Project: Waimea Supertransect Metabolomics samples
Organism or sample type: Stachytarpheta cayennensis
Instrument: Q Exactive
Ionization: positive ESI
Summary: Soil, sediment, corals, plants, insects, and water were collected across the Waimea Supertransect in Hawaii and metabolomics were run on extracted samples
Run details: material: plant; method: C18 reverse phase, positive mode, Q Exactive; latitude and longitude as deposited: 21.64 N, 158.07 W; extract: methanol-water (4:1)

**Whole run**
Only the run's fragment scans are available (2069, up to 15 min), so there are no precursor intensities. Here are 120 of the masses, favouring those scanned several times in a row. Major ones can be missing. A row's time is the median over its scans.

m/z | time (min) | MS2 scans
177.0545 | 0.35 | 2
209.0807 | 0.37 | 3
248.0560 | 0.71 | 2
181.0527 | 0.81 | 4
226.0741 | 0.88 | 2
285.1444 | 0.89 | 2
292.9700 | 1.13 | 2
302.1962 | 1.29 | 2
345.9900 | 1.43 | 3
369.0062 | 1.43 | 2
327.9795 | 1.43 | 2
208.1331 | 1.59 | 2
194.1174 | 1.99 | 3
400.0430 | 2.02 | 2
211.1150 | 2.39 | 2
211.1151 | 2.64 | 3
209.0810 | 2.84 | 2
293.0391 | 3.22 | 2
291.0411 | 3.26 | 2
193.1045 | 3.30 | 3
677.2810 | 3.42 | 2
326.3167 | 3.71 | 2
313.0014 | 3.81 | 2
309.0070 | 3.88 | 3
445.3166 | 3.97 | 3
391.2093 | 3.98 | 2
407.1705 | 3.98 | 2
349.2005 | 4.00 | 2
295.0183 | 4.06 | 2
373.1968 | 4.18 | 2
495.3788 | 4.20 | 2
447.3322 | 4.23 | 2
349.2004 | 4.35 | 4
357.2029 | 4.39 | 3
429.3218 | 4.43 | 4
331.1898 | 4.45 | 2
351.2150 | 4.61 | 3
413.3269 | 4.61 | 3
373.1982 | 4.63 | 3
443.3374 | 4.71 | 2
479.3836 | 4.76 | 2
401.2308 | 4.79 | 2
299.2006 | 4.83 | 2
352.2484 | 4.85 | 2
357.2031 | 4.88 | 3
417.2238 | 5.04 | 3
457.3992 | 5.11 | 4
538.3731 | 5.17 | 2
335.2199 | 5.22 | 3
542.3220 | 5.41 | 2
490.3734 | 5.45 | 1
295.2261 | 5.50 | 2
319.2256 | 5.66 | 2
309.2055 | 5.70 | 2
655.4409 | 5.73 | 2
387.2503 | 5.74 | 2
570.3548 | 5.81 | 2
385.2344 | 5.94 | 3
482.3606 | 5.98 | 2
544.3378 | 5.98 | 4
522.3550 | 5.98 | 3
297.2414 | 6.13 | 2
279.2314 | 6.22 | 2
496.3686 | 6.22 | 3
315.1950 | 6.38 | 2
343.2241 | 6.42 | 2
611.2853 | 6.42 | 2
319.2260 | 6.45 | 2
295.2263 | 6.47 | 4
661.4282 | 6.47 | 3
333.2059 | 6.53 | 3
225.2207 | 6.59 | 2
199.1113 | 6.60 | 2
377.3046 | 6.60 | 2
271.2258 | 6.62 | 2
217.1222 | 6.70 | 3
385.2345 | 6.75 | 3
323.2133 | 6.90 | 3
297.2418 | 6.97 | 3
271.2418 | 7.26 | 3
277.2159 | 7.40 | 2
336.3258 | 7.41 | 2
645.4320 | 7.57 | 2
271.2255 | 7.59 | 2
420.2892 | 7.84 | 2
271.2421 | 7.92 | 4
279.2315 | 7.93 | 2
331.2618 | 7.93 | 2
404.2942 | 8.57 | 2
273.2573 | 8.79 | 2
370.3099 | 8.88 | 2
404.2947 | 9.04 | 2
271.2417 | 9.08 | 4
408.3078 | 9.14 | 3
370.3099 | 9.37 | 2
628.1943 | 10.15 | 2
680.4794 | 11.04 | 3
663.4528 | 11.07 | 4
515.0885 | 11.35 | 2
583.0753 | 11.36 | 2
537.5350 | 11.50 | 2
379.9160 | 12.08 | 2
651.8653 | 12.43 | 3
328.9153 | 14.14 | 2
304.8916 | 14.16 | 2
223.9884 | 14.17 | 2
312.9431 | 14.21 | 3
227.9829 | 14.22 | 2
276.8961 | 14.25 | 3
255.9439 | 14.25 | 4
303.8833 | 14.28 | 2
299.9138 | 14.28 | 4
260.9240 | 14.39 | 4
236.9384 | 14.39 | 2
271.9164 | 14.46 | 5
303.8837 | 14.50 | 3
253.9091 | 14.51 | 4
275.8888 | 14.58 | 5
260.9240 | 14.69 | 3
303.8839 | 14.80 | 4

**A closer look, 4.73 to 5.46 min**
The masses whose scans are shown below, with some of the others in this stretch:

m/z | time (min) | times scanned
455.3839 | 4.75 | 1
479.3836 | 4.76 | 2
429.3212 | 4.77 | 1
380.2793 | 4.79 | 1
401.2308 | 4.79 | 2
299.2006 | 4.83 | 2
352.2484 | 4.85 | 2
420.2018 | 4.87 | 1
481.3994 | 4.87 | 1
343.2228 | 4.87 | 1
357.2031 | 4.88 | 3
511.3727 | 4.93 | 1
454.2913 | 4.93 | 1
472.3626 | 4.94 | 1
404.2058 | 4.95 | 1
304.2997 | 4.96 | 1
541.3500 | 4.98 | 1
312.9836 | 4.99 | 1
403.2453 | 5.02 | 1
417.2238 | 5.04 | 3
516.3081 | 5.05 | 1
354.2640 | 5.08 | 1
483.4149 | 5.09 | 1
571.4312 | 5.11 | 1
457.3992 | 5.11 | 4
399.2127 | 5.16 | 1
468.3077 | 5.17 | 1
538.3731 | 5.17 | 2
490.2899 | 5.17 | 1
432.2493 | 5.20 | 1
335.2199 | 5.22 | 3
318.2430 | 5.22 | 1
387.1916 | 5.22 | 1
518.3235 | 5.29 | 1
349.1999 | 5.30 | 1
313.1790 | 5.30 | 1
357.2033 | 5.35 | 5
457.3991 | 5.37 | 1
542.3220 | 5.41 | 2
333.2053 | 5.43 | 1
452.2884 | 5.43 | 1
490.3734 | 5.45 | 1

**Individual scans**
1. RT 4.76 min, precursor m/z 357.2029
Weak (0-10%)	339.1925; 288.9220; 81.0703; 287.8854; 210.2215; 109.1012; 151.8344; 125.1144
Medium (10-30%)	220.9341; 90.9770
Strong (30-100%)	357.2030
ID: Best ion formula, uncertain: C20H30NaO4+.

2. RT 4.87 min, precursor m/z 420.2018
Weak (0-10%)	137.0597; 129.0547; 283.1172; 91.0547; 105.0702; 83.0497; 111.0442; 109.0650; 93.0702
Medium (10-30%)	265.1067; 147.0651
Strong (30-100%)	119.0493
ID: C22H30NO7+; most likely C22H26O7 as [M+NH4]+. No structure assigned. (p = 0.98). Class: Benzene and substituted derivatives.
Assigned peaks: 283.1172: C14H19O6+; 265.1067: C14H17O5+; 147.0651: C6H11O4+; 137.0597: C8H9O2+; 129.0547: C6H9O3+; 119.0493: C8H7O+

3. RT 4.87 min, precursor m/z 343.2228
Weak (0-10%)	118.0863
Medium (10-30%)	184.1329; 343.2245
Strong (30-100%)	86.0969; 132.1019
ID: C17H31N2O5+; most likely C17H30N2O5 as [M+H]+. No structure assigned. (p = 0.99). Class: Carboxylic acids and derivatives.
Assigned peaks: 343.2245: C17H31N2O5+ precursor; 184.1329: C10H18NO2+; 132.1019: C6H14NO2+; 118.0863: C5H12NO2+; 86.0969: C5H12N+
Chance of each structure for C17H30N2O5 [M+H]+: 7% CC(C)CC(=O)C(=O)NC(CC(C)C)C(=O)NC(C(=O)O)C(C)C (in silico); 3% CCC(C)C(=O)C(=O)NC(CC(C)C)C(=O)NC(C(=O)O)C(C)C (in silico); 90% not listed

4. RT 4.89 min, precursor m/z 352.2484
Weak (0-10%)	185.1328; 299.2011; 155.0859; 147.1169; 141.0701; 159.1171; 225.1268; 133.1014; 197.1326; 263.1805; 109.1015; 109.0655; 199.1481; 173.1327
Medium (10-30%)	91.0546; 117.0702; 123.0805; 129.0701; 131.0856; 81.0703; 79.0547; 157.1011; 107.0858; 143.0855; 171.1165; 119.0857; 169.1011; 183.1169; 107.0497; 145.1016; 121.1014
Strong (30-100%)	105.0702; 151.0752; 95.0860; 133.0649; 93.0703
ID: C20H34NO4+; most likely C20H30O4 as [M+NH4]+. No structure assigned. (p = 0.91).
Assigned peaks: 299.2011: C20H27O2+ (2 H2O + NH3 lost); 263.1805: C20H23+; 185.1328: C14H17+; 183.1169: C14H15+; 173.1327: C13H17+; 171.1165: C13H15+; 169.1011: C13H13+; 159.1171: C12H15+; 157.1011: C12H13+; 155.0859: C12H11+; 151.0752: C9H11O2+; 147.1169: C11H15+; 145.1016: C11H13+; 143.0855: C11H11+; 141.0701: C11H9+; 133.1014: C10H13+; 133.0649: C9H9O+; 131.0856: C10H11+; 129.0701: C10H9+; 123.0805: C8H11O+; 121.1014: C9H13+; 119.0857: C9H11+; 117.0702: C9H9+; 109.1015: C8H13+; 109.0655: C7H9O+; 107.0858: C8H11+; 107.0497: C7H7O+; 105.0702: C8H9+; 95.0860: C7H11+; 93.0703: C7H9+; 91.0546: C7H7+; 81.0703: C6H9+; 79.0547: C6H7+

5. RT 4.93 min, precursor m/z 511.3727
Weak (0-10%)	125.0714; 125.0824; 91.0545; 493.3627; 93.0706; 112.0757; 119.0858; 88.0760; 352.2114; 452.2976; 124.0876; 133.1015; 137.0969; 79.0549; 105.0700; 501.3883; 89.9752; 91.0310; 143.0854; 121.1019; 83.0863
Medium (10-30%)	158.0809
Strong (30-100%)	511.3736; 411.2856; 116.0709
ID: Best ion formula, uncertain: C28H51N2O6+. (p = 0.67).
Assigned peaks: 511.3736: C28H51N2O6+ precursor; 493.3627: C28H49N2O5+ (H2O lost); 411.2856: C22H39N2O5+; 352.2114: C19H30NO5+; 158.0809: C7H12NO3+; 143.0854: C11H11+; 137.0969: C9H13O+; 133.1015: C10H13+; 125.0714: C6H9N2O+; 121.1019: C9H13+; 119.0858: C9H11+; 116.0709: C5H10NO2+; 112.0757: C6H10NO+; 105.0700: C8H9+; 93.0706: C7H9+; 91.0545: C7H7+; 88.0760: C4H10NO+; 83.0863: C6H11+; 79.0549: C6H7+

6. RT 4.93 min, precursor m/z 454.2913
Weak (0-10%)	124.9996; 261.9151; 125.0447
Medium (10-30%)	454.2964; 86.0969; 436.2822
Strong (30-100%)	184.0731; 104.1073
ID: LPC 13:0, C21H44NO7P, [M+H]+; lysophosphatidylcholine by its class-specific fragments.
Assigned peaks: 454.2964: C21H45NO7P+ precursor; 436.2822: C21H43NO6P+ (H2O lost); 184.0731: C5H15NO4P+; 124.9996: C2H6O4P+; 104.1073: C5H14NO+; 86.0969: C5H12N+

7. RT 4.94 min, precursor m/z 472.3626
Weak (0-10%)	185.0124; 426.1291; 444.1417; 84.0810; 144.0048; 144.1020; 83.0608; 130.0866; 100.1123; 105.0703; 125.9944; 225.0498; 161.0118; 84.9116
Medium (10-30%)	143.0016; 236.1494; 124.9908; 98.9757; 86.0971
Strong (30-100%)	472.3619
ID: LDGTS 16:1, C26H49NO6, [M+H]+; lyso-DGTS or lyso-DGTA betaine lipid by its class-specific fragments.
Assigned peaks: 472.3619: C26H50NO6+ precursor; 236.1494: C10H22NO5+; 144.1020: C7H14NO2+; 130.0866: C6H12NO2+; 105.0703: C8H9+; 100.1123: C6H14N+; 84.0810: C5H10N+

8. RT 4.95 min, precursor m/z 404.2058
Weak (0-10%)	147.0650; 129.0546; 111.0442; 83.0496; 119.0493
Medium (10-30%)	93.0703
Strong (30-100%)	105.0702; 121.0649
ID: C22H30NO6+; most likely C22H26O6 as [M+NH4]+. No structure assigned. (p = 0.97).
Assigned peaks: 147.0650: C6H11O4+; 129.0546: C6H9O3+; 121.0649: C8H9O+; 105.0702: C8H9+; 93.0703: C7H9+
Chance of each structure for C22H26O6 [M+NH4]+: 47% Cc1ccc(C2OC3COC(c4ccc(C)cc4)OC3C(C(O)CO)O2)cc1; 9% Cc1ccc(C2OCC(C(O)C(O)C3COC(c4ccc(C)cc4)O3)O2)cc1; 4% Cc1ccccc1C1OC2COC(c3ccccc3C)OC2C(C(O)CO)O1; 3% Cc1ccc(C2OCC(C3OC(c4ccc(C)cc4)OC3C(O)CO)O2)cc1; 37% not listed

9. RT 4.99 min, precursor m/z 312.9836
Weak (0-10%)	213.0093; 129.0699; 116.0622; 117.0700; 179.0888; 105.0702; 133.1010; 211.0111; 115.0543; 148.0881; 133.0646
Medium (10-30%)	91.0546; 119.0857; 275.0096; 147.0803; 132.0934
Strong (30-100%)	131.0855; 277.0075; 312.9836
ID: Mass differences fit HCl to 277.0075. By mass alone: 91.0546 C7H7+. Often a marker: 91.0546 (benzyl or tropylium); isomers are possible.

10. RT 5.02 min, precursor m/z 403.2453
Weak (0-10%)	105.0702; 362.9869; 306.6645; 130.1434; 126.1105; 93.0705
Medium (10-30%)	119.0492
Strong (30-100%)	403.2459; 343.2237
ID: C22H36NaO5+; most likely C22H36O5 as [M+Na]+. No structure assigned. (p = 0.75).
Assigned peaks: 403.2459: C22H36NaO5+ precursor; 343.2237: C20H32NaO3+ (C2H4O2 lost); 119.0492: C8H7O+; 105.0702: C8H9+; 93.0705: C7H9+
Chance of each structure for C22H36O5 [M+Na]+: 38% CC(=O)OC1(C)CCC(C(C)C)C2C3OC(CC4(C)OC3(C)CCC4O)C21; 11% sclerophytin B, C=C1CCC(C(C)C)C2C1C1CC(C)(O)C(O)CCC(C)(OC(C)=O)C2O1; 7% hirsutalin Q, CC(=O)OC1(C)CCC(C(C)C)C2C3OC(C=C(C)C(O)CCC3(C)O)C21; 6% C=C1CCC(C(C)C)C2C1C1CC(C)(O)C(OC(C)=O)CCC(C)(O)C2O1; 38% not listed

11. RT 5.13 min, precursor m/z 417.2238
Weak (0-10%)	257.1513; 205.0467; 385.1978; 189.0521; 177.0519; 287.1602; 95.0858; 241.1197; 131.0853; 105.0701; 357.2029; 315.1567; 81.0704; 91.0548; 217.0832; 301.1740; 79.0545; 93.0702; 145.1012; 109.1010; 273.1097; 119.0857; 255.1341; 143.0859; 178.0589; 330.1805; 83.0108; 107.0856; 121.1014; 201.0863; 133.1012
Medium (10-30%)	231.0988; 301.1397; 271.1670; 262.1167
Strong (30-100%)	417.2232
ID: Best ion formula, uncertain: C22H34NaO6+. (p = 0.83).
Assigned peaks: 417.2232: C22H34NaO6+ precursor; 385.1978: C21H30NaO5+ (CH4O lost); 357.2029: C20H30NaO4+ (C2H4O2 lost); 330.1805: C18H27NaO4+•; 315.1567: C17H24NaO4+; 273.1097: C14H18NaO4+; 271.1670: C16H24NaO2+; 257.1513: C15H22NaO2+; 241.1197: C14H18NaO2+; 231.0988: C12H16NaO3+; 217.0832: C11H14NaO3+; 205.0467: C9H10NaO4+; 189.0521: C9H10NaO3+; 177.0519: C8H10NaO3+; 145.1012: C11H13+; 143.0859: C11H11+; 133.1012: C10H13+; 131.0853: C10H11+; 121.1014: C9H13+; 119.0857: C9H11+; 109.1010: C8H13+; 107.0856: C8H11+; 105.0701: C8H9+; 95.0858: C7H11+; 93.0702: C7H9+; 91.0548: C7H7+; 83.0108: C2H4NaO2+; 81.0704: C6H9+; 79.0545: C6H7+

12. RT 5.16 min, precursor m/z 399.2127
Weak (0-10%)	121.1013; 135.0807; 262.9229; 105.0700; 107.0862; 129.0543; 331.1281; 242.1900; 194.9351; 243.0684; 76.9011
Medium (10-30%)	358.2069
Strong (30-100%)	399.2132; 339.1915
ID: Best ion formula, uncertain: C22H32NaO5+. This ion alone may not settle the call.

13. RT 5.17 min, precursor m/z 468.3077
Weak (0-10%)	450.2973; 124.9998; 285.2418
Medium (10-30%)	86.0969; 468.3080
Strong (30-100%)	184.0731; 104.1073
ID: LPC 14:0, C22H46NO7P, [M+H]+; lysophosphatidylcholine by its class-specific fragments.
Assigned peaks: 468.3080: C22H47NO7P+ precursor; 450.2973: C22H45NO6P+ (H2O lost); 184.0731: C5H15NO4P+; 124.9998: C2H6O4P+; 104.1073: C5H14NO+; 86.0969: C5H12N+

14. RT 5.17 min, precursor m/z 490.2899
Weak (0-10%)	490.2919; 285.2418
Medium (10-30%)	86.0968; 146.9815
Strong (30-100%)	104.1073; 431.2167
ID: Elutes with scan 13, and the two masses fit one molecule, C22H46NO7P, as [M+H]+ there and [M+Na]+ here. C22H46NO7P, seen as [M+Na]+: LPC 14:0. Belongs to lysophosphatidylcholine.
Assigned peaks: 490.2919: C22H46NNaO7P+ precursor; 431.2167: C19H37NaO7P+ (C3H9N lost); 285.2418: C17H33O3+; 146.9815: C2H5NaO4P+; 104.1073: C5H14NO+; 86.0968: C5H12N+

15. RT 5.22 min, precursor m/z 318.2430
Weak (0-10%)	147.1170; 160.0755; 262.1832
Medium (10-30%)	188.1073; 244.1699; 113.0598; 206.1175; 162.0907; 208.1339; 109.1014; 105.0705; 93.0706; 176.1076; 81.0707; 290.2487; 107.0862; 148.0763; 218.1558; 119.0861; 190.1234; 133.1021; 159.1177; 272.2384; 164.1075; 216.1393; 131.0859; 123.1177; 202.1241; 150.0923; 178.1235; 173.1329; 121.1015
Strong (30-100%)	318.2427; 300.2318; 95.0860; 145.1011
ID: C20H32NO2+; most likely C20H31NO2 as [M+H]+. No structure assigned. (p = 0.79).
Assigned peaks: 318.2427: C20H32NO2+ precursor; 300.2318: C20H30NO+ (H2O lost); 290.2487: C19H32NO+ (CO lost); 272.2384: C19H30N+ (CH2O2 lost); 244.1699: C16H22NO+ (C4H10O lost); 216.1393: C14H18NO+; 208.1339: C12H18NO2+; 206.1175: C12H16NO2+; 190.1234: C12H16NO+; 188.1073: C12H14NO+; 178.1235: C11H16NO+; 176.1076: C11H14NO+; 173.1329: C13H17+; 164.1075: C10H14NO+; 162.0907: C10H12NO+; 160.0755: C10H10NO+; 159.1177: C12H15+; 150.0923: C9H12NO+; 148.0763: C9H10NO+; 147.1170: C11H15+; 145.1011: C11H13+; 133.1021: C10H13+; 131.0859: C10H11+; 123.1177: C9H15+; 121.1015: C9H13+; 119.0861: C9H11+; 113.0598: C6H9O2+; 109.1014: C8H13+; 107.0862: C8H11+; 105.0705: C8H9+; 95.0860: C7H11+; 93.0706: C7H9+; 81.0707: C6H9+
Chance of each structure for C20H31NO2 [M+H]+: 10% CC(C)=CCCC(C)C1C2=C(C(=O)NC2)C2CC2C(C)CC1O; 90% not listed

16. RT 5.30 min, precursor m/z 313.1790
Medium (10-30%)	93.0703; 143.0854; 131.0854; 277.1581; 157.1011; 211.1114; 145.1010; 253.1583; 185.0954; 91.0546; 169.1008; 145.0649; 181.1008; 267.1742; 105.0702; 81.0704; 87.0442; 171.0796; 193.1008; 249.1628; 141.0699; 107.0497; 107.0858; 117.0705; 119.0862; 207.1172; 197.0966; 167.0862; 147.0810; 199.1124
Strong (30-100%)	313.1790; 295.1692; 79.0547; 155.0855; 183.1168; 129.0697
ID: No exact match. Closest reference: 15-deoxy-PGJ2, CCCCCC=CC=C1C(=O)C=CC1CC=CCCCC(=O)O ([M+H]+ 317.2111), shifted by -4.0313 (-H4). That gives C20H24O3 ([M+H]+). Treat the relationship as a lead only.
Assigned peaks: 313.1790: C20H25O3+ precursor; 295.1692: C20H23O2+ (H2O lost); 277.1581: C20H21O+ (2 H2O lost); 267.1742: C19H23O+ (CH2O2 lost); 211.1114: C15H15O+; 197.0966: C14H13O+; 185.0954: C13H13O+; 183.1168: C14H15+; 181.1008: C14H13+; 171.0796: C12H11O+; 169.1008: C13H13+; 167.0862: C13H11+; 157.1011: C12H13+; 155.0855: C12H11+; 147.0810: C10H11O+; 145.0649: C10H9O+; 143.0854: C11H11+; 141.0699: C11H9+; 131.0854: C10H11+; 129.0697: C10H9+; 119.0862: C9H11+; 117.0705: C9H9+; 107.0858: C8H11+; 105.0702: C8H9+; 93.0703: C7H9+; 91.0546: C7H7+; 81.0704: C6H9+; 79.0547: C6H7+

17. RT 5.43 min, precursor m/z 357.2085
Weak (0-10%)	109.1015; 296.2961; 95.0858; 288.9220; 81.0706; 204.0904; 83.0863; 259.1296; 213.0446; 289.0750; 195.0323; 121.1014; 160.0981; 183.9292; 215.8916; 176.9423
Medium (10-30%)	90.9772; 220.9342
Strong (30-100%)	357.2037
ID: By mass alone: 121.1014 C9H13+, 109.1015 C8H13+, 95.0858 C7H11+.

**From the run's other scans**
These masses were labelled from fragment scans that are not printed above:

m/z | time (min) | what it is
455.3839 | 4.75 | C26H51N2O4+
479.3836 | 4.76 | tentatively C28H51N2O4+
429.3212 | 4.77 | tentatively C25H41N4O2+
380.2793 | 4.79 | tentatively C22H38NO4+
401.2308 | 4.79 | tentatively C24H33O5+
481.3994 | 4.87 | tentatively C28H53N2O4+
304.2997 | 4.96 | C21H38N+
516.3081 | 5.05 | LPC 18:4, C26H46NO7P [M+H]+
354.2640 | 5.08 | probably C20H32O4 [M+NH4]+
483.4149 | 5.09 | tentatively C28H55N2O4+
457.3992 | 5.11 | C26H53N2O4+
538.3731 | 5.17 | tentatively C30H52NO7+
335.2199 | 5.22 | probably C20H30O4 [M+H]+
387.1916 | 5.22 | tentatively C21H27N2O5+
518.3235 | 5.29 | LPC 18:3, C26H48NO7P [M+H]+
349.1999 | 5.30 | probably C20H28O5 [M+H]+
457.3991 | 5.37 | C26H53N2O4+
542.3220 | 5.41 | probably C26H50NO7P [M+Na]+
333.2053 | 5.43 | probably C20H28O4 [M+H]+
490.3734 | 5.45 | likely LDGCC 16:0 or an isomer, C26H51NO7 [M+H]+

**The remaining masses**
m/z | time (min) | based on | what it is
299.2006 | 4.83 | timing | probably [M+H-2H2O]+ of the molecule that gives 352.2484 (C20H30O4)
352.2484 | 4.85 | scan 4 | probably C20H30O4 [M+NH4]+
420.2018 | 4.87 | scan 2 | probably C22H26O7 [M+NH4]+
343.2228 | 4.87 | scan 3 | probably C17H30N2O5 [M+H]+
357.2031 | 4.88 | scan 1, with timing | probably [M+Na]+ of the molecule that gives 352.2484 (C20H30O4)
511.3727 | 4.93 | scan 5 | tentatively C28H51N2O6+
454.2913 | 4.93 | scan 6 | LPC 13:0, C21H44NO7P [M+H]+
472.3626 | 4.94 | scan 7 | LDGTS 16:1, C26H49NO6 [M+H]+
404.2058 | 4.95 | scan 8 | probably C22H26O6 [M+NH4]+
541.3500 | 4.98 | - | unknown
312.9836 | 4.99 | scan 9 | unknown
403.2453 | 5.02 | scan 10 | probably C22H36O5 [M+Na]+
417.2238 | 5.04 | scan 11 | tentatively C22H34NaO6+
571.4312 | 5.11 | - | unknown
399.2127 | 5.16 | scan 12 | tentatively C22H32NaO5+
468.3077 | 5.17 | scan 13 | LPC 14:0, C22H46NO7P [M+H]+
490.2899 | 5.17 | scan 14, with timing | probably [M+Na]+ of the molecule that gives 468.3077 (LPC 14:0)
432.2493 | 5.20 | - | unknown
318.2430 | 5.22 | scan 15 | probably C20H31NO2 [M+H]+
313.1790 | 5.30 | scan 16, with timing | probably [M+H-2H2O]+ of the molecule that gives 349.1999 (C20H28O5)
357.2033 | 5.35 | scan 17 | unknown
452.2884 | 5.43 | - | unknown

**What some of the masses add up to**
- At 4.85 min, 3 masses probably come from one molecule, C20H30O4: 352.2484 [M+NH4]+, 357.2031 [M+Na]+ and 299.2006 [M+H-2H2O]+.
- At 5.17 min, 2 masses probably come from one molecule, LPC 14:0 (C22H46NO7P): 468.3077 [M+H]+ and 490.2899 [M+Na]+.
- At 5.30 min, 2 masses probably come from one molecule, C20H28O5: 349.1999 [M+H]+ and 313.1790 [M+H-2H2O]+.